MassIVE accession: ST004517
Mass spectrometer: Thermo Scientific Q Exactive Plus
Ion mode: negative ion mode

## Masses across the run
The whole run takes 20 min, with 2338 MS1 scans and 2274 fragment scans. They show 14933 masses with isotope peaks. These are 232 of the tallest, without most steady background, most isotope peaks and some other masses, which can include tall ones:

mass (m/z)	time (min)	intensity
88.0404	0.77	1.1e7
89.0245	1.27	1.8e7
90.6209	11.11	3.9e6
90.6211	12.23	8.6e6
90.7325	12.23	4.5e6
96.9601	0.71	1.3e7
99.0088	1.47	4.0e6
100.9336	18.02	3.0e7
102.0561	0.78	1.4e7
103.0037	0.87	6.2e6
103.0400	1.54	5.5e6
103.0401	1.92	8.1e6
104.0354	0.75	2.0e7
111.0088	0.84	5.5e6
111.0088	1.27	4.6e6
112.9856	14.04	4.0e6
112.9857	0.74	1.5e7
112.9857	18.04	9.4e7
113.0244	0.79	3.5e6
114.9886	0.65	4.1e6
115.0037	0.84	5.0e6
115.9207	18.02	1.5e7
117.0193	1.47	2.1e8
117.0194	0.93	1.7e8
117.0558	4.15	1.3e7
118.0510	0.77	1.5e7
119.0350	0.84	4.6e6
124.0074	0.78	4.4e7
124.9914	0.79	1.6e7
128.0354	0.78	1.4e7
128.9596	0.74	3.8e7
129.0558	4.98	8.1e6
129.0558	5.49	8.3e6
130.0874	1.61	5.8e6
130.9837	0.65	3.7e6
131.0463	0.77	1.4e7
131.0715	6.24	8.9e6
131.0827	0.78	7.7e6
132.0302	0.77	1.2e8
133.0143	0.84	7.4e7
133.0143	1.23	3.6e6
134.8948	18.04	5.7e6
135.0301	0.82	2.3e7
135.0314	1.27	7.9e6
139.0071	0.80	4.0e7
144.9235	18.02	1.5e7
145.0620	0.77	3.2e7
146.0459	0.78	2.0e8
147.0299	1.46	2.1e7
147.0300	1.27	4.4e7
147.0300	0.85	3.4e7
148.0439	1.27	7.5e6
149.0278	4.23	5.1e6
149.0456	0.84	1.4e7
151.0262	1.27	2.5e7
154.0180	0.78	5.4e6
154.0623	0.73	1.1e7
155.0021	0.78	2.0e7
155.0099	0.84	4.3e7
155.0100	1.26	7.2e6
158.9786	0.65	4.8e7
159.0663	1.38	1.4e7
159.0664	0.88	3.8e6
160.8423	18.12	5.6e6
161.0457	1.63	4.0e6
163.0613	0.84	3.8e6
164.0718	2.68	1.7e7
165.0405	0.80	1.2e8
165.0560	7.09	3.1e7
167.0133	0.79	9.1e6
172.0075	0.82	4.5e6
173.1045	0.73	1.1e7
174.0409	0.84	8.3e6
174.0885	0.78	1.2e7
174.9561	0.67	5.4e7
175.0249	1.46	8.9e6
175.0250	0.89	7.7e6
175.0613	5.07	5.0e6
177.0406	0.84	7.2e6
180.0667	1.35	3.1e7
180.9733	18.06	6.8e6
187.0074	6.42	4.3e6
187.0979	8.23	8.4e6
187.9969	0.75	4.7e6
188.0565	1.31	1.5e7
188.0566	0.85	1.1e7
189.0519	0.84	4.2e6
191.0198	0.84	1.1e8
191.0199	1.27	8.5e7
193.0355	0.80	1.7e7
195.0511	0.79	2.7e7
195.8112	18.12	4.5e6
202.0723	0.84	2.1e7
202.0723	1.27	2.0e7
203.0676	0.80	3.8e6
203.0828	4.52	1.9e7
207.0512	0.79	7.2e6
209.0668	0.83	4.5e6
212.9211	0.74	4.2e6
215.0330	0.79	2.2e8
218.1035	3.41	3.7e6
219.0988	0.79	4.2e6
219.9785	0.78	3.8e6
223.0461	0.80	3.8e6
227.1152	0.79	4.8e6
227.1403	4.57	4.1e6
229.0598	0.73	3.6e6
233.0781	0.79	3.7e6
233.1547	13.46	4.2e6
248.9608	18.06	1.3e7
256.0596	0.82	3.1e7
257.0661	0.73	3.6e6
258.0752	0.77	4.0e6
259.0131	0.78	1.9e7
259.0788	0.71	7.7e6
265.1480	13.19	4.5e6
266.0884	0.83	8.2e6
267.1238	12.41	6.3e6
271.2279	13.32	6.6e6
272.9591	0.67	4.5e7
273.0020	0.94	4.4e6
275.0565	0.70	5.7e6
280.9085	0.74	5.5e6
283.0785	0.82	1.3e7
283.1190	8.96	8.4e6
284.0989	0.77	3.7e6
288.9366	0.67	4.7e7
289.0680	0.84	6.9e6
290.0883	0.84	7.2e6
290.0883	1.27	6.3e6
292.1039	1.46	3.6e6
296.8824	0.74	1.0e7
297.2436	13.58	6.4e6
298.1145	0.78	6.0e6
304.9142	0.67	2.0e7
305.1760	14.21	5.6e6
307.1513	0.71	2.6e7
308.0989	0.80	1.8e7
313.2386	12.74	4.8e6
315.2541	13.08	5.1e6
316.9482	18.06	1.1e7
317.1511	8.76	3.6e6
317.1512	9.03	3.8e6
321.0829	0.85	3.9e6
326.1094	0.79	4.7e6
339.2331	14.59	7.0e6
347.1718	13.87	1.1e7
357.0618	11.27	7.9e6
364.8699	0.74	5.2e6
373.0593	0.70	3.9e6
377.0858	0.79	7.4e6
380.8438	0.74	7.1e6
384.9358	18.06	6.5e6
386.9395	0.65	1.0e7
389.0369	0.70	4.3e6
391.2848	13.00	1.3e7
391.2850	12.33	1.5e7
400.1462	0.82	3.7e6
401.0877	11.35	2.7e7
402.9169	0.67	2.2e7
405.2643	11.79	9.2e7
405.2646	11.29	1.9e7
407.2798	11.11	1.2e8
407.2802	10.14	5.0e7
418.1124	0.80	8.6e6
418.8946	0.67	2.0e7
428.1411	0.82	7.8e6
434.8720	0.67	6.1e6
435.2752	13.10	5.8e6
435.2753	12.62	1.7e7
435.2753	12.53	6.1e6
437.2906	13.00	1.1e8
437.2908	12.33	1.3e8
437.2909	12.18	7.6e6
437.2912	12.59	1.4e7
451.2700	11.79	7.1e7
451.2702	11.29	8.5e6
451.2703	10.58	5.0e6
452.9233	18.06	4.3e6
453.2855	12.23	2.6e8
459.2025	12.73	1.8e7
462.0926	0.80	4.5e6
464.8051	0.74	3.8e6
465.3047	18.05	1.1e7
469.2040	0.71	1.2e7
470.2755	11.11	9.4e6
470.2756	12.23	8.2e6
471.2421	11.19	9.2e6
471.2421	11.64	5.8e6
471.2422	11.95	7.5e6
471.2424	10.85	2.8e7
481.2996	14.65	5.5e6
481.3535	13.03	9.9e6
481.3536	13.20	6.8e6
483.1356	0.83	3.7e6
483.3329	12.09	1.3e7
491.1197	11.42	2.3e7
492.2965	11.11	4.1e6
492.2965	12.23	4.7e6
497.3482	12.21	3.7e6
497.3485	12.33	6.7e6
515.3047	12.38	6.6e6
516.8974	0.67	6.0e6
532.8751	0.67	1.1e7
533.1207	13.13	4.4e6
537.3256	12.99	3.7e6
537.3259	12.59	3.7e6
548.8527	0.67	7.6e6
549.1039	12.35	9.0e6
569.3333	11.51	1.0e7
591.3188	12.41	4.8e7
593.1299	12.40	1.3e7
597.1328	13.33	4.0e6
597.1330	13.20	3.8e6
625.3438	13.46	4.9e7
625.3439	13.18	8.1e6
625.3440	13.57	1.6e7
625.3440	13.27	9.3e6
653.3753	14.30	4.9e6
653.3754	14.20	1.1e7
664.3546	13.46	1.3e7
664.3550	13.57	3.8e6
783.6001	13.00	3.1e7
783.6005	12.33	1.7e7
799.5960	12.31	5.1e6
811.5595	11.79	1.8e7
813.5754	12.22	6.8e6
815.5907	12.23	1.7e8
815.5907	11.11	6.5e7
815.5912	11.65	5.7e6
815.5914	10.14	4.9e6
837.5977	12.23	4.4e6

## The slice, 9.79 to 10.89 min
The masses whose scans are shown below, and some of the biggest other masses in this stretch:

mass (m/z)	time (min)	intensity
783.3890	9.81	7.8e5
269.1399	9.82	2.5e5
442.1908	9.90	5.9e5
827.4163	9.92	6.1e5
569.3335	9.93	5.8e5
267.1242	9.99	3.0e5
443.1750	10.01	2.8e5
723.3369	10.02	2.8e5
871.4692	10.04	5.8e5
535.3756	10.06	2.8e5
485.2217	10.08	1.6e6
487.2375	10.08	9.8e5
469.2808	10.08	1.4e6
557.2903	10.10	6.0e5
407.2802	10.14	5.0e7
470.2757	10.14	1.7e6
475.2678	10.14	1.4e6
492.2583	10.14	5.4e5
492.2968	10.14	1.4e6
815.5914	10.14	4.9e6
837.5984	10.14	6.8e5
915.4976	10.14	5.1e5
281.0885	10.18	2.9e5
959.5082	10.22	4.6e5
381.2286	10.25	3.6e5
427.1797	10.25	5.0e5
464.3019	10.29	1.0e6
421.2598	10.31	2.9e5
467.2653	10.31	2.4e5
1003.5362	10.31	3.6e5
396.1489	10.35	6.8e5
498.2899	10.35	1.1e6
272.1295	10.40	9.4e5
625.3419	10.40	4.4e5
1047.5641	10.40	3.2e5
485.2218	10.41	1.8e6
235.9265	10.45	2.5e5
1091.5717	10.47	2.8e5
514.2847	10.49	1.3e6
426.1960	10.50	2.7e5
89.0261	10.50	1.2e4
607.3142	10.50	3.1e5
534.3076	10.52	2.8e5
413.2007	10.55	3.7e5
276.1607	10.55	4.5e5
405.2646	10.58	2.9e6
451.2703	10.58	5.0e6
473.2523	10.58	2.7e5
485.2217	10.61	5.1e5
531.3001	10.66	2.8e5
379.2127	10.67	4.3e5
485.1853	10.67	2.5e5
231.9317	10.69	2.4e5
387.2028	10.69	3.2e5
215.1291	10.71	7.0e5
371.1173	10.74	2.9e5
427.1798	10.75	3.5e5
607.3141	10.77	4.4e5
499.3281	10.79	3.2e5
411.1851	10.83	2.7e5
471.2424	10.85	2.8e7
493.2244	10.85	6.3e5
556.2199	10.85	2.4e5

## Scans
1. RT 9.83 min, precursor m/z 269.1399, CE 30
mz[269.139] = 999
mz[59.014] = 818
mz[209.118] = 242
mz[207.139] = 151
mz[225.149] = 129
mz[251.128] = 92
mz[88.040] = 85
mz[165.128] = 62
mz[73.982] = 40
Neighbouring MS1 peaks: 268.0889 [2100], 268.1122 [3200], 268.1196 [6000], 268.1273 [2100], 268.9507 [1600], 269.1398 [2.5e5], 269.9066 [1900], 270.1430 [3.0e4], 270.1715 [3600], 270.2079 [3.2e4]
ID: Ion formula C14H21O5-; adduct and structure open.
Annotated peaks:
- m/z 269.139 C14H21O5- (precursor)
- m/z 251.128 C14H19O4-
- m/z 225.149 C13H21O3-
- m/z 209.118 C12H17O3-
- m/z 207.139 C13H19O2-
- m/z 165.128 C11H17O-
- m/z 59.014 C2H3O2-

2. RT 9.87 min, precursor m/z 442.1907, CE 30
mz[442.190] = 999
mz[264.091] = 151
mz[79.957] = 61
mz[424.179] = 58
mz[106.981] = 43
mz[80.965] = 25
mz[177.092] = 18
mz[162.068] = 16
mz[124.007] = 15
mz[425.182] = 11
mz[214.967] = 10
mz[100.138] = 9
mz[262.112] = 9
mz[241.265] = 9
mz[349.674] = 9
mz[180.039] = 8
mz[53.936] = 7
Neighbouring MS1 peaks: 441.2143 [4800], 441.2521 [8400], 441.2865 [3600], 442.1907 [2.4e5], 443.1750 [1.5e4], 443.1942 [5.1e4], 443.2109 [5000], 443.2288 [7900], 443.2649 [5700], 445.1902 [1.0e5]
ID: Ion C21H32NO7S-, likely [M-H]- of C21H33NO7S; structure open.
Annotated peaks:
- m/z 442.190 C21H32NO7S- (precursor)
- m/z 424.179 C21H30NO6S-
- m/z 264.091 C10H18NO5S-
- m/z 262.112 C11H20NO4S-
- m/z 177.092 C11H13O2-
- m/z 162.068 C10H10O2-•
- m/z 124.007 C2H6NO3S-
- m/z 106.981 C2H3O3S-
- m/z 80.965 HO3S-

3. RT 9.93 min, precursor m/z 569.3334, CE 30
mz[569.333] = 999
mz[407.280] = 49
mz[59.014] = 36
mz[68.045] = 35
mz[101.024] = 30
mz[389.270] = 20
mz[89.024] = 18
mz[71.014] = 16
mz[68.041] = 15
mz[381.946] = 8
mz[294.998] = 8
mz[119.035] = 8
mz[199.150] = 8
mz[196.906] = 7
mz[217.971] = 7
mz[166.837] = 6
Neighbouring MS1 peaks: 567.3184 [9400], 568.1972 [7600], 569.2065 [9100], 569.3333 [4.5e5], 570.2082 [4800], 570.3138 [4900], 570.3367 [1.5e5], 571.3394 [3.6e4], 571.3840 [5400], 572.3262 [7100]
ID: Ion C30H49O10-, likely [M-H]- of C30H50O10; structure open.
Annotated peaks:
- m/z 569.333 C30H49O10- (precursor)
- m/z 407.280 C24H39O5-
- m/z 389.270 C24H37O4-
- m/z 119.035 C4H7O4-
- m/z 101.024 C4H5O3-
- m/z 89.024 C3H5O3-
- m/z 71.014 C3H3O2-
- m/z 59.014 C2H3O2-
Chance of each structure for C30H50O10 [M-H]-:
- CC(CCC(=O)O)C1CCC2C3C(O)CC4CC(OC5OC(CO)C(O)C(O)C5O)CCC4(C)C3CC(O)C12C, p=0.12
- CC(CCC(=O)O)C1CCC2C3C(O)C(O)C4CC(OC5OC(CO)C(O)C(O)C5O)CCC4(C)C3CCC12C, p=0.09
- CC(CCC(=O)O)C1CCC2C3C(O)CC4CC(O)CCC4(C)C3CC(OC3OC(CO)C(O)C(O)C3O)C12C (in silico), p=0.04
- other, p=0.75

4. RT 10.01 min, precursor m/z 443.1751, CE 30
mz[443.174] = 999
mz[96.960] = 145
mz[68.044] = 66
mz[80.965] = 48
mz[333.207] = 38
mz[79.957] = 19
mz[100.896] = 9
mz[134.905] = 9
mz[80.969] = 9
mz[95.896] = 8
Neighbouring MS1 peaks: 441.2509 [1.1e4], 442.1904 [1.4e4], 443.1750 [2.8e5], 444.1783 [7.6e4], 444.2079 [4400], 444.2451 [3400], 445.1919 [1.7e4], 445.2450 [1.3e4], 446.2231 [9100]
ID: Ion formula C21H31O8S-; adduct and structure open.
Annotated peaks:
- m/z 443.174 C21H31O8S- (precursor)
- m/z 333.207 C20H29O4-
- m/z 96.960 HO4S-
- m/z 80.965 HO3S-

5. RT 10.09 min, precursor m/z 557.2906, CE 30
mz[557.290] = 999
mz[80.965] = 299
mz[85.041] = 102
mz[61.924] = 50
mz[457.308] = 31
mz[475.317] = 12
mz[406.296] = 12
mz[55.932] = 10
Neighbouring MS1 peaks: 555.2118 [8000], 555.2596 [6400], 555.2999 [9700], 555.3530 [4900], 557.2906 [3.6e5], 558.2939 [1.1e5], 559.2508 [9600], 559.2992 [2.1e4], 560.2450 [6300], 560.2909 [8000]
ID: Tentative formulas, best first: C27H45N2O8S-, score 0.61. Top candidate: [M-H]- of C27H46N2O8S. If C27H45N2O8S-: assigned product ions: 475.317 C27H43N2O5-, 457.308 C27H41N2O4-, 406.296 C24H40NO4-, 85.041 C3H5N2O-, 80.965 HO3S-. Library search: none.

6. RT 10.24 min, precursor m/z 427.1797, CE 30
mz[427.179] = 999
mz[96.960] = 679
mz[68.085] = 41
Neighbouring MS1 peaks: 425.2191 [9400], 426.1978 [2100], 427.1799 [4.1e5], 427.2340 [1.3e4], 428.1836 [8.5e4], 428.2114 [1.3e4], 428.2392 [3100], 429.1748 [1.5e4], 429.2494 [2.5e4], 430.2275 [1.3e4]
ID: Best ion formula, uncertain: C21H31O7S-.
Annotated peaks:
- m/z 427.179 C21H31O7S- (precursor)
- m/z 96.960 HO4S-
Chance of each structure for C21H32O7S [M-H]-:
- CC12CCC(=O)C=C1CCC1C2CCC2(C)C1CCC2(O)C(C)(O)OS(=O)(=O)O, p=0.39
- other, p=0.61

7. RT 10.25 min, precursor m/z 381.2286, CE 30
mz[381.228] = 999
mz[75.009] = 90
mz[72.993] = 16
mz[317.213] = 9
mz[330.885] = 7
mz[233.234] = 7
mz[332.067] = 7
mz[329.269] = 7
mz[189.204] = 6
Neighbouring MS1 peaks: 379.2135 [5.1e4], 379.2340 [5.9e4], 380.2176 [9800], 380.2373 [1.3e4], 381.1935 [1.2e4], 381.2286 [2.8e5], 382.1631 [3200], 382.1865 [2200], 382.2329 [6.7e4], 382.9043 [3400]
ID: Ion formula C21H33O6-; adduct and structure open.
Annotated peaks:
- m/z 381.228 C21H33O6- (precursor)
- m/z 317.213 C20H29O3-
- m/z 75.009 C2H3O3-
- m/z 72.993 C2HO3-

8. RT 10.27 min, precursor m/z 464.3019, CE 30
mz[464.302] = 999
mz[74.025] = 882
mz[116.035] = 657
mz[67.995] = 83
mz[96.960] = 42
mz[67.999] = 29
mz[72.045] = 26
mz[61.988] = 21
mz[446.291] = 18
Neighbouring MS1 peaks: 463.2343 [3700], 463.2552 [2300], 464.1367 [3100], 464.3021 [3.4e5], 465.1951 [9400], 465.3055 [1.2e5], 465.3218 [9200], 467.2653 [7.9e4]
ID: Ion C26H42NO6-, likely [M-H]- of C26H43NO6; structure open. Likely class: Steroids and steroid derivatives.
Annotated peaks:
- m/z 464.302 C26H42NO6- (precursor)
- m/z 116.035 C4H6NO3-
- m/z 74.025 C2H4NO2-
Chance of each structure for C26H43NO6 [M-H]-:
- CC(C(O)CC(=O)NCC(=O)O)C1CCC2C3C(O)CC4CC(O)CCC4(C)C3CCC12C (in silico), p=0.11
- other, p=0.89

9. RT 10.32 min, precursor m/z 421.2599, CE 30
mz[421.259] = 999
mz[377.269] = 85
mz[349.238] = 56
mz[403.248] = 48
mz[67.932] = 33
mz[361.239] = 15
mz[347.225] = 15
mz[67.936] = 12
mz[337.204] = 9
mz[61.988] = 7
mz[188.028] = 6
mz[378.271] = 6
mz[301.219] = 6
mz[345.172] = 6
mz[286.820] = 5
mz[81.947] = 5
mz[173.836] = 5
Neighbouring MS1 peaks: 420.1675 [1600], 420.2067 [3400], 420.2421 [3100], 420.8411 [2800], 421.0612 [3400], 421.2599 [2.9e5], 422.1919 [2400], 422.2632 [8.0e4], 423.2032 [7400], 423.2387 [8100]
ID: Best ion formula, uncertain: C24H37O6-. Another ion of the same compound would help confirm this.
Annotated peaks:
- m/z 421.259 C24H37O6- (precursor)
- m/z 403.248 C24H35O5-
- m/z 377.269 C23H37O4-
- m/z 349.238 C21H33O4-

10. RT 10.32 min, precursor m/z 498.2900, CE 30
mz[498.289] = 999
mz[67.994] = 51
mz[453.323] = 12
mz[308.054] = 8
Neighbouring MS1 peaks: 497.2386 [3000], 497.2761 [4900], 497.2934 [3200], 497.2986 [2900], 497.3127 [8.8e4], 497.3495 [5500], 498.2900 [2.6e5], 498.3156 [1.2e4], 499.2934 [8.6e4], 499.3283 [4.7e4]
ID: Best ion formula, uncertain: C26H44NO6S-.

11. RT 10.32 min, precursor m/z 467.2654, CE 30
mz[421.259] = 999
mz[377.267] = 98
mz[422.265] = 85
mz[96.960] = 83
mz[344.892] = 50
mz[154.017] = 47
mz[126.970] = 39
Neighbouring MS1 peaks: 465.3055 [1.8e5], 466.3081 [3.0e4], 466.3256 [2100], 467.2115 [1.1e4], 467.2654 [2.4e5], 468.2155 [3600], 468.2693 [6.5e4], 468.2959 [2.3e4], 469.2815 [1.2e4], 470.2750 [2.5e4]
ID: Best ion formula, uncertain: C25H39O8-.
Annotated peaks:
- m/z 421.259 C24H37O6-

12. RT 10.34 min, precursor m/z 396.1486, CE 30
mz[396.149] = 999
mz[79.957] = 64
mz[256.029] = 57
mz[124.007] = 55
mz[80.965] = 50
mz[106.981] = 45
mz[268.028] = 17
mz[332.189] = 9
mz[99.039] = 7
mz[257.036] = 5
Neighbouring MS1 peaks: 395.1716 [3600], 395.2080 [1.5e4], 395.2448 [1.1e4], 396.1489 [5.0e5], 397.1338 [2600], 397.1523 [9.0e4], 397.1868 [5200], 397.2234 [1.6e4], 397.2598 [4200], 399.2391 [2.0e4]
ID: Best ion formula, uncertain: C19H26NO6S-.
Annotated peaks:
- m/z 396.149 C19H26NO6S- (precursor)
- m/z 268.028 C11H10NO5S-
- m/z 256.029 C10H10NO5S-
- m/z 124.007 C2H6NO3S-
- m/z 106.981 C2H3O3S-
- m/z 80.965 HO3S-

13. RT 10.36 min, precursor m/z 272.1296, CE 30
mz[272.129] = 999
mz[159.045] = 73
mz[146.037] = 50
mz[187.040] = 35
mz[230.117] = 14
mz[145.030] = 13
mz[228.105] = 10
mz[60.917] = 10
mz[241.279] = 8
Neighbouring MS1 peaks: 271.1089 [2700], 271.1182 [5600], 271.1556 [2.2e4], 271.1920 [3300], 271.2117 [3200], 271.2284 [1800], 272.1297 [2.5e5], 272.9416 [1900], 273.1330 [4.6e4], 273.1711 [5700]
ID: Ion C16H18NO3-, likely [M-H]- of C16H19NO3; structure open.
Annotated peaks:
- m/z 272.129 C16H18NO3- (precursor)
- m/z 187.040 C11H7O3-
- m/z 159.045 C10H7O2-
- m/z 146.037 C9H6O2-•
- m/z 145.030 C9H5O2-
Chance of each structure for C16H19NO3 [M-H]-:
- O=C(C=CC=Cc1ccc(O)c(O)c1)N1CCCCC1, p=0.24
- other, p=0.76

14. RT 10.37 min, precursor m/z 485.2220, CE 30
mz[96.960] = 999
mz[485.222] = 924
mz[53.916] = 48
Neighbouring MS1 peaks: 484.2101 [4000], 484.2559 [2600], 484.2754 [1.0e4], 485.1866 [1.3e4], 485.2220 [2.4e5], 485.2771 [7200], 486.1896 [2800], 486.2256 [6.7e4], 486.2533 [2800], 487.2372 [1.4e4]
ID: Ion C24H37O8S-, likely [M-H]- of C24H38O8S; structure open. Likely class: Steroids and steroid derivatives.
Annotated peaks:
- m/z 485.222 C24H37O8S- (precursor)
- m/z 96.960 HO4S-
Chance of each structure for C24H38O8S [M-H]-:
- CC(CCC(=O)O)C1CCC2C3C(OS(=O)(=O)O)CC4CC(=O)CCC4(C)C3CC(O)C12C, p=0.23
- CC(CCC(=O)O)C1CCC2C3C(O)CC4CC(OS(=O)(=O)O)CCC4(C)C3CC(=O)C12C (in silico), p=0.05
- other, p=0.72

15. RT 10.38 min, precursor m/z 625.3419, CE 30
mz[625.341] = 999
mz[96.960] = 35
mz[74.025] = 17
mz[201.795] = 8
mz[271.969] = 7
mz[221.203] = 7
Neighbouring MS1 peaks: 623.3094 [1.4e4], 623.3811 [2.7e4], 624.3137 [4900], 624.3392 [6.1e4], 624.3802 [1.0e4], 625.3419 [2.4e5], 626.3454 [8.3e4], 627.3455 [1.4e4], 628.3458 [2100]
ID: Best ion formula, uncertain: C32H50NO11-. The selected precursor is its M+1 isotope peak.

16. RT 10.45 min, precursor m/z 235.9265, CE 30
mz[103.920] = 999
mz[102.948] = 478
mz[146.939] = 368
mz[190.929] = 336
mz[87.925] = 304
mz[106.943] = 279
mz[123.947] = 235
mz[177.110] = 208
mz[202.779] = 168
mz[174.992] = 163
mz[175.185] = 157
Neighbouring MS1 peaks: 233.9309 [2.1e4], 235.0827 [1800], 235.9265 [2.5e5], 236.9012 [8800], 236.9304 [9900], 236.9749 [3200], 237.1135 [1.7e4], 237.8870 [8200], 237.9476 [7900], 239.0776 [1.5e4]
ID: Reads as inorganic or metal-containing ion.

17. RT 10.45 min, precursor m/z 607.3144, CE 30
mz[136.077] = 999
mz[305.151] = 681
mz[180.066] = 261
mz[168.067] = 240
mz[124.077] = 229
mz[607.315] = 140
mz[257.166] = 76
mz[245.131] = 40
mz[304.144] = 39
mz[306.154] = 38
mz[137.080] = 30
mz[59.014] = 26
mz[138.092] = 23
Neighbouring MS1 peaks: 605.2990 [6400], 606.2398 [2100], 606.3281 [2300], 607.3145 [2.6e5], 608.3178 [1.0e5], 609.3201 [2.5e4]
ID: Ion C33H43N4O7-, likely [M-H]- of C33H44N4O7; structure open.
Annotated peaks:
- m/z 607.315 C33H43N4O7- (precursor)
- m/z 305.151 C16H21N2O4-
- m/z 257.166 C16H21N2O-
- m/z 180.066 C9H10NO3-
- m/z 168.067 C8H10NO3-
- m/z 136.077 C8H10NO-
- m/z 124.077 C7H10NO-

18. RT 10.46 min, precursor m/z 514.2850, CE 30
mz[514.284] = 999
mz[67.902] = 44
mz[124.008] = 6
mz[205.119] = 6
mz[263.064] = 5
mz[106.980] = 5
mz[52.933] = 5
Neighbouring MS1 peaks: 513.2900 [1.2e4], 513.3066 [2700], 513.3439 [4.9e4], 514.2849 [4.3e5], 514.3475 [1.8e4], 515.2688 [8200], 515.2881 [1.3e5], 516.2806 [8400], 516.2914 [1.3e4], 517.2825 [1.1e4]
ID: Best ion formula, uncertain: C26H44NO7S-.

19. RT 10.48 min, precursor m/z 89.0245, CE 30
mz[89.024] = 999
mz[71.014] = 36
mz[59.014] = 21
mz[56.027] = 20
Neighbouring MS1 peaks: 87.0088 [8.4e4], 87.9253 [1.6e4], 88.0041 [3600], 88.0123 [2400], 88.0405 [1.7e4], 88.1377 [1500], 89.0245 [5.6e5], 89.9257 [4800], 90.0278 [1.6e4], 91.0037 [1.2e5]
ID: Ion C3H5O3-, likely [M-H]- of C3H6O3; structure open.
Annotated peaks:
- m/z 89.024 C3H5O3- (precursor)
- m/z 71.014 C3H3O2-
- m/z 59.014 C2H3O2-
Chance of each structure for C3H6O3 [M-H]-:
- 3-(hydroxymethyl)oxiran-2-ol, OCC1OC1O, p=0.28
- 2-(hydroxymethyl)oxiran-2-ol, OCC1(O)CO1, p=0.16
- Glyceraldehyde, O=CC(O)CO, p=0.10
- other, p=0.46

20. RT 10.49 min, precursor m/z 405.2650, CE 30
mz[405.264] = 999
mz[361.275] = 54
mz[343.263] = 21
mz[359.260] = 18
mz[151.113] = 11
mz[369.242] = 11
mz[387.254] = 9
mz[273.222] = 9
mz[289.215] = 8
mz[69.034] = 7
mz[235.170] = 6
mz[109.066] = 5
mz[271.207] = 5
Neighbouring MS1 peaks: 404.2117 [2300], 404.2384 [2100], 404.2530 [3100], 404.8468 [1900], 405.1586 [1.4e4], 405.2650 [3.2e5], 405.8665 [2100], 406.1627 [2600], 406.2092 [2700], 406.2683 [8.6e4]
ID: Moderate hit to 3-Dehydrocholic acid, CC(CCC(=O)O)C1CCC2C3C(O)CC4CC(=O)CCC4(C)C3CC(O)C12C; C24H38O5 as [M-H]-. The formula is firmer than the structure. Class: Lipids and lipid-like molecules / Steroids and steroid derivatives.
Annotated peaks:
- m/z 405.264 C24H37O5- (precursor)
- m/z 369.242 C24H33O3-
- m/z 361.275 C23H37O3-
- m/z 359.260 C23H35O3-
- m/z 343.263 C23H35O2-
- m/z 273.222 C19H29O-
- m/z 271.207 C19H27O-

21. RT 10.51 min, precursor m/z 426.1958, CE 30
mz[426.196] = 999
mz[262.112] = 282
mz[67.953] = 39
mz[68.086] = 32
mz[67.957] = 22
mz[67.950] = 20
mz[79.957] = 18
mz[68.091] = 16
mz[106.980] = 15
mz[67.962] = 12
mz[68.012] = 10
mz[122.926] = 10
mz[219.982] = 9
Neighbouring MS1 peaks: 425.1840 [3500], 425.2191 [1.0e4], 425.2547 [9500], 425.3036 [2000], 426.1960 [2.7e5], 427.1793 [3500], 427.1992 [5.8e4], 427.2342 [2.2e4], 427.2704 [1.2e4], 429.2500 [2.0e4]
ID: Tentative formulas, best first: C21H32NO6S-, score 0.57. Top candidate: [M-H]- of C21H33NO6S. If C21H32NO6S-: fragment formulas: 262.112 C11H20NO4S-, 106.980 C2H3O3S-. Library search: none.

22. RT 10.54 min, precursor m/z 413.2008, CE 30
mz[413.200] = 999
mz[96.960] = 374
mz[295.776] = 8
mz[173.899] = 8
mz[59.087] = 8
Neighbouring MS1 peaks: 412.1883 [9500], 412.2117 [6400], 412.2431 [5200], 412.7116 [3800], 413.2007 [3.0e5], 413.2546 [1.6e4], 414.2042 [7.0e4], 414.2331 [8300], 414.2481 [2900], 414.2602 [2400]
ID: Best ion formula, uncertain: C21H33O6S-. This scan alone may not settle the call.
Annotated peaks:
- m/z 413.200 C21H33O6S- (precursor)
- m/z 96.960 HO4S-
Chance of each structure for C21H34O6S [M-H]-:
- CC(=O)C1CCC2C3CCC4CC(O)(OS(=O)(=O)O)CCC4(C)C3CCC12C, p=0.17
- CC(O)C1(O)CCC2C3CC=C4CC(OS(=O)(=O)O)CCC4(C)C3CCC21C, p=0.04
- N-Palmitoyl Arginine, CC12CCC3C(CCC4CCCCC43C)C1CCC2=CC(O)(O)OS(=O)(=O)O, p=0.03
- 5.alpha.-Pregnan-3.alpha.,17-diol-20-one 3-sulfate, CC(=O)C1(O)CCC2C3CCC4CC(OS(=O)(=O)O)CCC4(C)C3CCC21C, p=0.03
- other, p=0.73

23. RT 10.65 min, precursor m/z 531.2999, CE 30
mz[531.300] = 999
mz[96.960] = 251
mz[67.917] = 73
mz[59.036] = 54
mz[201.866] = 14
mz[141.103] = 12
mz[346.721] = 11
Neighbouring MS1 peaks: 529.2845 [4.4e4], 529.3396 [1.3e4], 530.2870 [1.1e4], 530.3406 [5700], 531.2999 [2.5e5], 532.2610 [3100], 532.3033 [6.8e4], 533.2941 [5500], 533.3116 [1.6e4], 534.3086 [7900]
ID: Ion C27H47O8S-, likely [M-H]- of C27H48O8S; structure open. Likely class: Steroids and steroid derivatives. This scan alone may not settle the call.
Annotated peaks:
- m/z 531.300 C27H47O8S- (precursor)
- m/z 96.960 HO4S-
Chance of each structure for C27H48O8S [M-H]-:
- CC(C)C(O)CCC(C)C1CC(OS(=O)(=O)O)C2C3CC(O)C4(O)CC(O)CCC4(C)C3CCC12C, p=0.12
- 5b-Cyprinol sulfate, CC(CCCC(CO)COS(=O)(=O)O)C1CCC2C3C(O)CC4CC(O)CCC4(C)C3CC(O)C12C, p=0.07
- CC(C)CCCC(C)C1C(OS(=O)(=O)O)C(O)C2C3CC(O)C4(O)CC(O)CCC4(C)C3CCC21C, p=0.06
- CC(CCCC(C)C1CC(O)C2C3CC(O)C4(O)CC(O)CCC4(C)C3CCC12C)COS(=O)(=O)O, p=0.03
- CC(CO)CCCC(C)C1CC(OS(=O)(=O)O)C2C3CC(O)C4(O)CC(O)CCC4(C)C3CCC12C, p=0.03
- other, p=0.69

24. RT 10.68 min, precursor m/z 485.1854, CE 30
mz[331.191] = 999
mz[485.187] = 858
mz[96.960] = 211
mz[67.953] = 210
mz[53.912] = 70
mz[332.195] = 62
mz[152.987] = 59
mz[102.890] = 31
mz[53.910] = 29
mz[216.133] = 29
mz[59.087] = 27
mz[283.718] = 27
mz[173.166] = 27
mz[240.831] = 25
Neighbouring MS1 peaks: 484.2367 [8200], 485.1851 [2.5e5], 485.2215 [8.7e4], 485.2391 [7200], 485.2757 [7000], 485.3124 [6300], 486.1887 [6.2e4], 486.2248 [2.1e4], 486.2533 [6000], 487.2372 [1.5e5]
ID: Best ion formula, uncertain: C23H33O9S-.
Annotated peaks:
- m/z 485.187 C23H33O9S- (precursor)
- m/z 331.191 C20H27O4-
- m/z 152.987 C3H5O5S-
- m/z 96.960 HO4S-

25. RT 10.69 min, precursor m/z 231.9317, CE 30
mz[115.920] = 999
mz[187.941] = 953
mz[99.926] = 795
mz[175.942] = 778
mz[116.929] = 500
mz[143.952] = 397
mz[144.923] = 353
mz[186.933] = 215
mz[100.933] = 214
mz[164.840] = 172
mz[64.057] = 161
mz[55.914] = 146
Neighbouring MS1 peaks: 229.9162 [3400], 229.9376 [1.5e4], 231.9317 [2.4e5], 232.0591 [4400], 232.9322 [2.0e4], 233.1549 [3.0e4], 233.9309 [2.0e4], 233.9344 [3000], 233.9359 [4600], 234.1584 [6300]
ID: Reads as inorganic or metal-containing ion.

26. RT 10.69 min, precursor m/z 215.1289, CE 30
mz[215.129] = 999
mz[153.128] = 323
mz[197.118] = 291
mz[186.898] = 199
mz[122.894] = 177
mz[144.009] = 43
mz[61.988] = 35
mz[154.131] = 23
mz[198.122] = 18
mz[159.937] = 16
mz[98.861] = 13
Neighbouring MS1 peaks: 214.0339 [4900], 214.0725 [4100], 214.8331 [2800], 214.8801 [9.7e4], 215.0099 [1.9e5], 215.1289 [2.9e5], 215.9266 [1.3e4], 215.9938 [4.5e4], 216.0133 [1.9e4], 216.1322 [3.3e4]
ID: Best ion formula, uncertain: C11H19O4-. Likely class: Fatty Acyls. This scan alone may not settle the call. The spectrum may be mixed.
Annotated peaks:
- m/z 215.129 C11H19O4- (precursor)
- m/z 197.118 C11H17O3-
- m/z 153.128 C10H17O-

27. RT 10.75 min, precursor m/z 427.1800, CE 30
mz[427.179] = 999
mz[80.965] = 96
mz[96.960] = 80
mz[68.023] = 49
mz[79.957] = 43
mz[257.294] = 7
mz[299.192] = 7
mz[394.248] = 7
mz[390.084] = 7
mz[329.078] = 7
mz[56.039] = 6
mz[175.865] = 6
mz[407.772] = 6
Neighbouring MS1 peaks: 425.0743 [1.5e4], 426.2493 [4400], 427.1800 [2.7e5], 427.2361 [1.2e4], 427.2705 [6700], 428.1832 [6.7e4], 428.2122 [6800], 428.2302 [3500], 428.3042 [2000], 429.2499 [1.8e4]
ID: [M+CH3COO]- of C19H28O5S; best candidate, uncertain: dehydroepiandrosterone sulfate, CC12CCC3C(CC=C4CC(OS(=O)(=O)O)CCC43C)C1CCC2=O. Another ion of the same compound would help confirm this.
Annotated peaks:
- m/z 427.179 C21H31O7S- (precursor)
- m/z 96.960 HO4S-
- m/z 80.965 HO3S-

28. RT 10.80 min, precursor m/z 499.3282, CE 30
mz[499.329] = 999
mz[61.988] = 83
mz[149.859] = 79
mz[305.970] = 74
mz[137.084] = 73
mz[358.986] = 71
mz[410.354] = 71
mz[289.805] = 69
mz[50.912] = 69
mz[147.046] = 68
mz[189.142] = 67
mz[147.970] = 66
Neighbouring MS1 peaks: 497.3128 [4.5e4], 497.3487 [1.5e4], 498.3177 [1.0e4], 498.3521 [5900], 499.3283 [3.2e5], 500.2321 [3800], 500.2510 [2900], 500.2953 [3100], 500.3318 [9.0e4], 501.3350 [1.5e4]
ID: Best ion formula, uncertain: C27H47O8-. This scan alone may not settle the call.

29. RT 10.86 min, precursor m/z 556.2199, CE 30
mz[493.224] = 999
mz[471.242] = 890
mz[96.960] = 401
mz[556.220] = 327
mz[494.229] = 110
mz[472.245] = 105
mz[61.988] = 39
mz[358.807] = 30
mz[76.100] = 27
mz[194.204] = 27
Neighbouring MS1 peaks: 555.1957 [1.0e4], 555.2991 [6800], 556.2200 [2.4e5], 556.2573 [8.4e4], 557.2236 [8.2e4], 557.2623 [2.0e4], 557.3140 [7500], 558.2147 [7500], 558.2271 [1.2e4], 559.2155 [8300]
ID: Tentative formulas, best first: C30H38NO5S2-, score 0.29. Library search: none.

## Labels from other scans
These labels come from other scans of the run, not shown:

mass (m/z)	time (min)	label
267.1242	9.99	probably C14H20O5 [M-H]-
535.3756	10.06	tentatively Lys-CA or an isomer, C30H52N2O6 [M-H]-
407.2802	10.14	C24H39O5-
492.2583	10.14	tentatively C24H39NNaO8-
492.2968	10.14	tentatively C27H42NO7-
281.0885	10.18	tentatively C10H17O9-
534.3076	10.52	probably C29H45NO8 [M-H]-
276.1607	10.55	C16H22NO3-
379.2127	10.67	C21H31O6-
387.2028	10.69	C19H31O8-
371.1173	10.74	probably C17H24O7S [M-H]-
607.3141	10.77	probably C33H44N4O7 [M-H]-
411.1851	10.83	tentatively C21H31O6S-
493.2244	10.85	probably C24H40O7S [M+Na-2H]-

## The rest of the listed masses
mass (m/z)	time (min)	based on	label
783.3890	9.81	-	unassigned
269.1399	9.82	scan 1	C14H21O5-
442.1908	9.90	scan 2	probably C21H33NO7S [M-H]-
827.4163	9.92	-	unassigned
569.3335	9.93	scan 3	probably C30H50O10 [M-H]-
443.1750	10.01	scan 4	C21H31O8S-
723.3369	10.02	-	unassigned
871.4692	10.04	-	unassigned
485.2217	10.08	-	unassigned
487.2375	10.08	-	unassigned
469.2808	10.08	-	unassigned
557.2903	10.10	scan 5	unassigned
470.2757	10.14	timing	probably [M+NO3]- of the molecule that gives 407.2802 (C24H40O5)
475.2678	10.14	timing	probably [M-H+HCOONa]- of the molecule that gives 407.2802 (C24H40O5)
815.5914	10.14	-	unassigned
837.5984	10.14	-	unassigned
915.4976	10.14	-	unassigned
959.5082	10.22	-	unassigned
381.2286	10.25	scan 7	C21H33O6-
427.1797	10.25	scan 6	tentatively C21H31O7S-
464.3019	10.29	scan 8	probably C26H43NO6 [M-H]-
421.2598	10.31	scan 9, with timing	C24H37O6-, probably an in-source fragment of the molecule that gives 467.2653 (tentatively C25H39O8-)
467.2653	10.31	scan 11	tentatively C25H39O8-
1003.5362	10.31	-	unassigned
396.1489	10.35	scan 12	tentatively C19H26NO6S-
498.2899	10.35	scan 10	tentatively C26H44NO6S-
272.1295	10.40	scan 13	probably C16H19NO3 [M-H]-
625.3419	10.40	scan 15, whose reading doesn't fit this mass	unassigned
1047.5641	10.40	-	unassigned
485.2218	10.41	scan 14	probably C24H38O8S [M-H]-
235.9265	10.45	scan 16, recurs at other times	probably an inorganic or metal-containing ion (perhaps background, or a peak's tail)
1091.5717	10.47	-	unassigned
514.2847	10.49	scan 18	tentatively C26H44NO7S-
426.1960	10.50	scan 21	unassigned
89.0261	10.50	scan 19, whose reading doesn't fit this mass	unassigned
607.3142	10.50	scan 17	probably C33H44N4O7 [M-H]-
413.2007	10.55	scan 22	tentatively C21H33O6S-
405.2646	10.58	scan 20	tentatively 3-Dehydrocholic acid or an isomer, C24H38O5 [M-H]-
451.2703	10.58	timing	probably [M+HCOO]- of the molecule that gives 405.2646 (tentatively 3-Dehydrocholic acid or an isomer)
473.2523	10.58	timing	probably [M-H+HCOONa]- of the molecule that gives 405.2646 (tentatively 3-Dehydrocholic acid or an isomer)
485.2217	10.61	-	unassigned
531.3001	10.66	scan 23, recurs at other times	probably C27H48O8S [M-H]- (perhaps background, or a peak's tail)
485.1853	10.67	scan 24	tentatively C23H33O9S-
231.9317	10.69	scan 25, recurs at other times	probably an inorganic or metal-containing ion (perhaps background, or a peak's tail)
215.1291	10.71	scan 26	tentatively C11H19O4- (the spectrum may be mixed)
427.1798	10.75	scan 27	tentatively dehydroepiandrosterone sulfate, C19H28O5S [M+CH3COO]-
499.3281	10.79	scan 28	tentatively C27H47O8-
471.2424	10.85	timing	probably [M-H]- of the molecule that gives 493.2244 (C24H40O7S)
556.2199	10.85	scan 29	unassigned

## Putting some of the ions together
- At 10.14 min, 3 masses probably come from one molecule, C24H40O5: 407.2802 [M-H]-, 470.2757 [M+NO3]- and 475.2678 [M-H+HCOONa]-.
- At 10.58 min, 3 masses probably come from one molecule, tentatively 3-Dehydrocholic acid or an isomer (C24H38O5): 405.2646 [M-H]-, 451.2703 [M+HCOO]- and 473.2523 [M-H+HCOONa]-.
- At 10.85 min, 2 masses probably come from one molecule, C24H40O7S: 493.2244 [M+Na-2H]- and 471.2424 [M-H]-.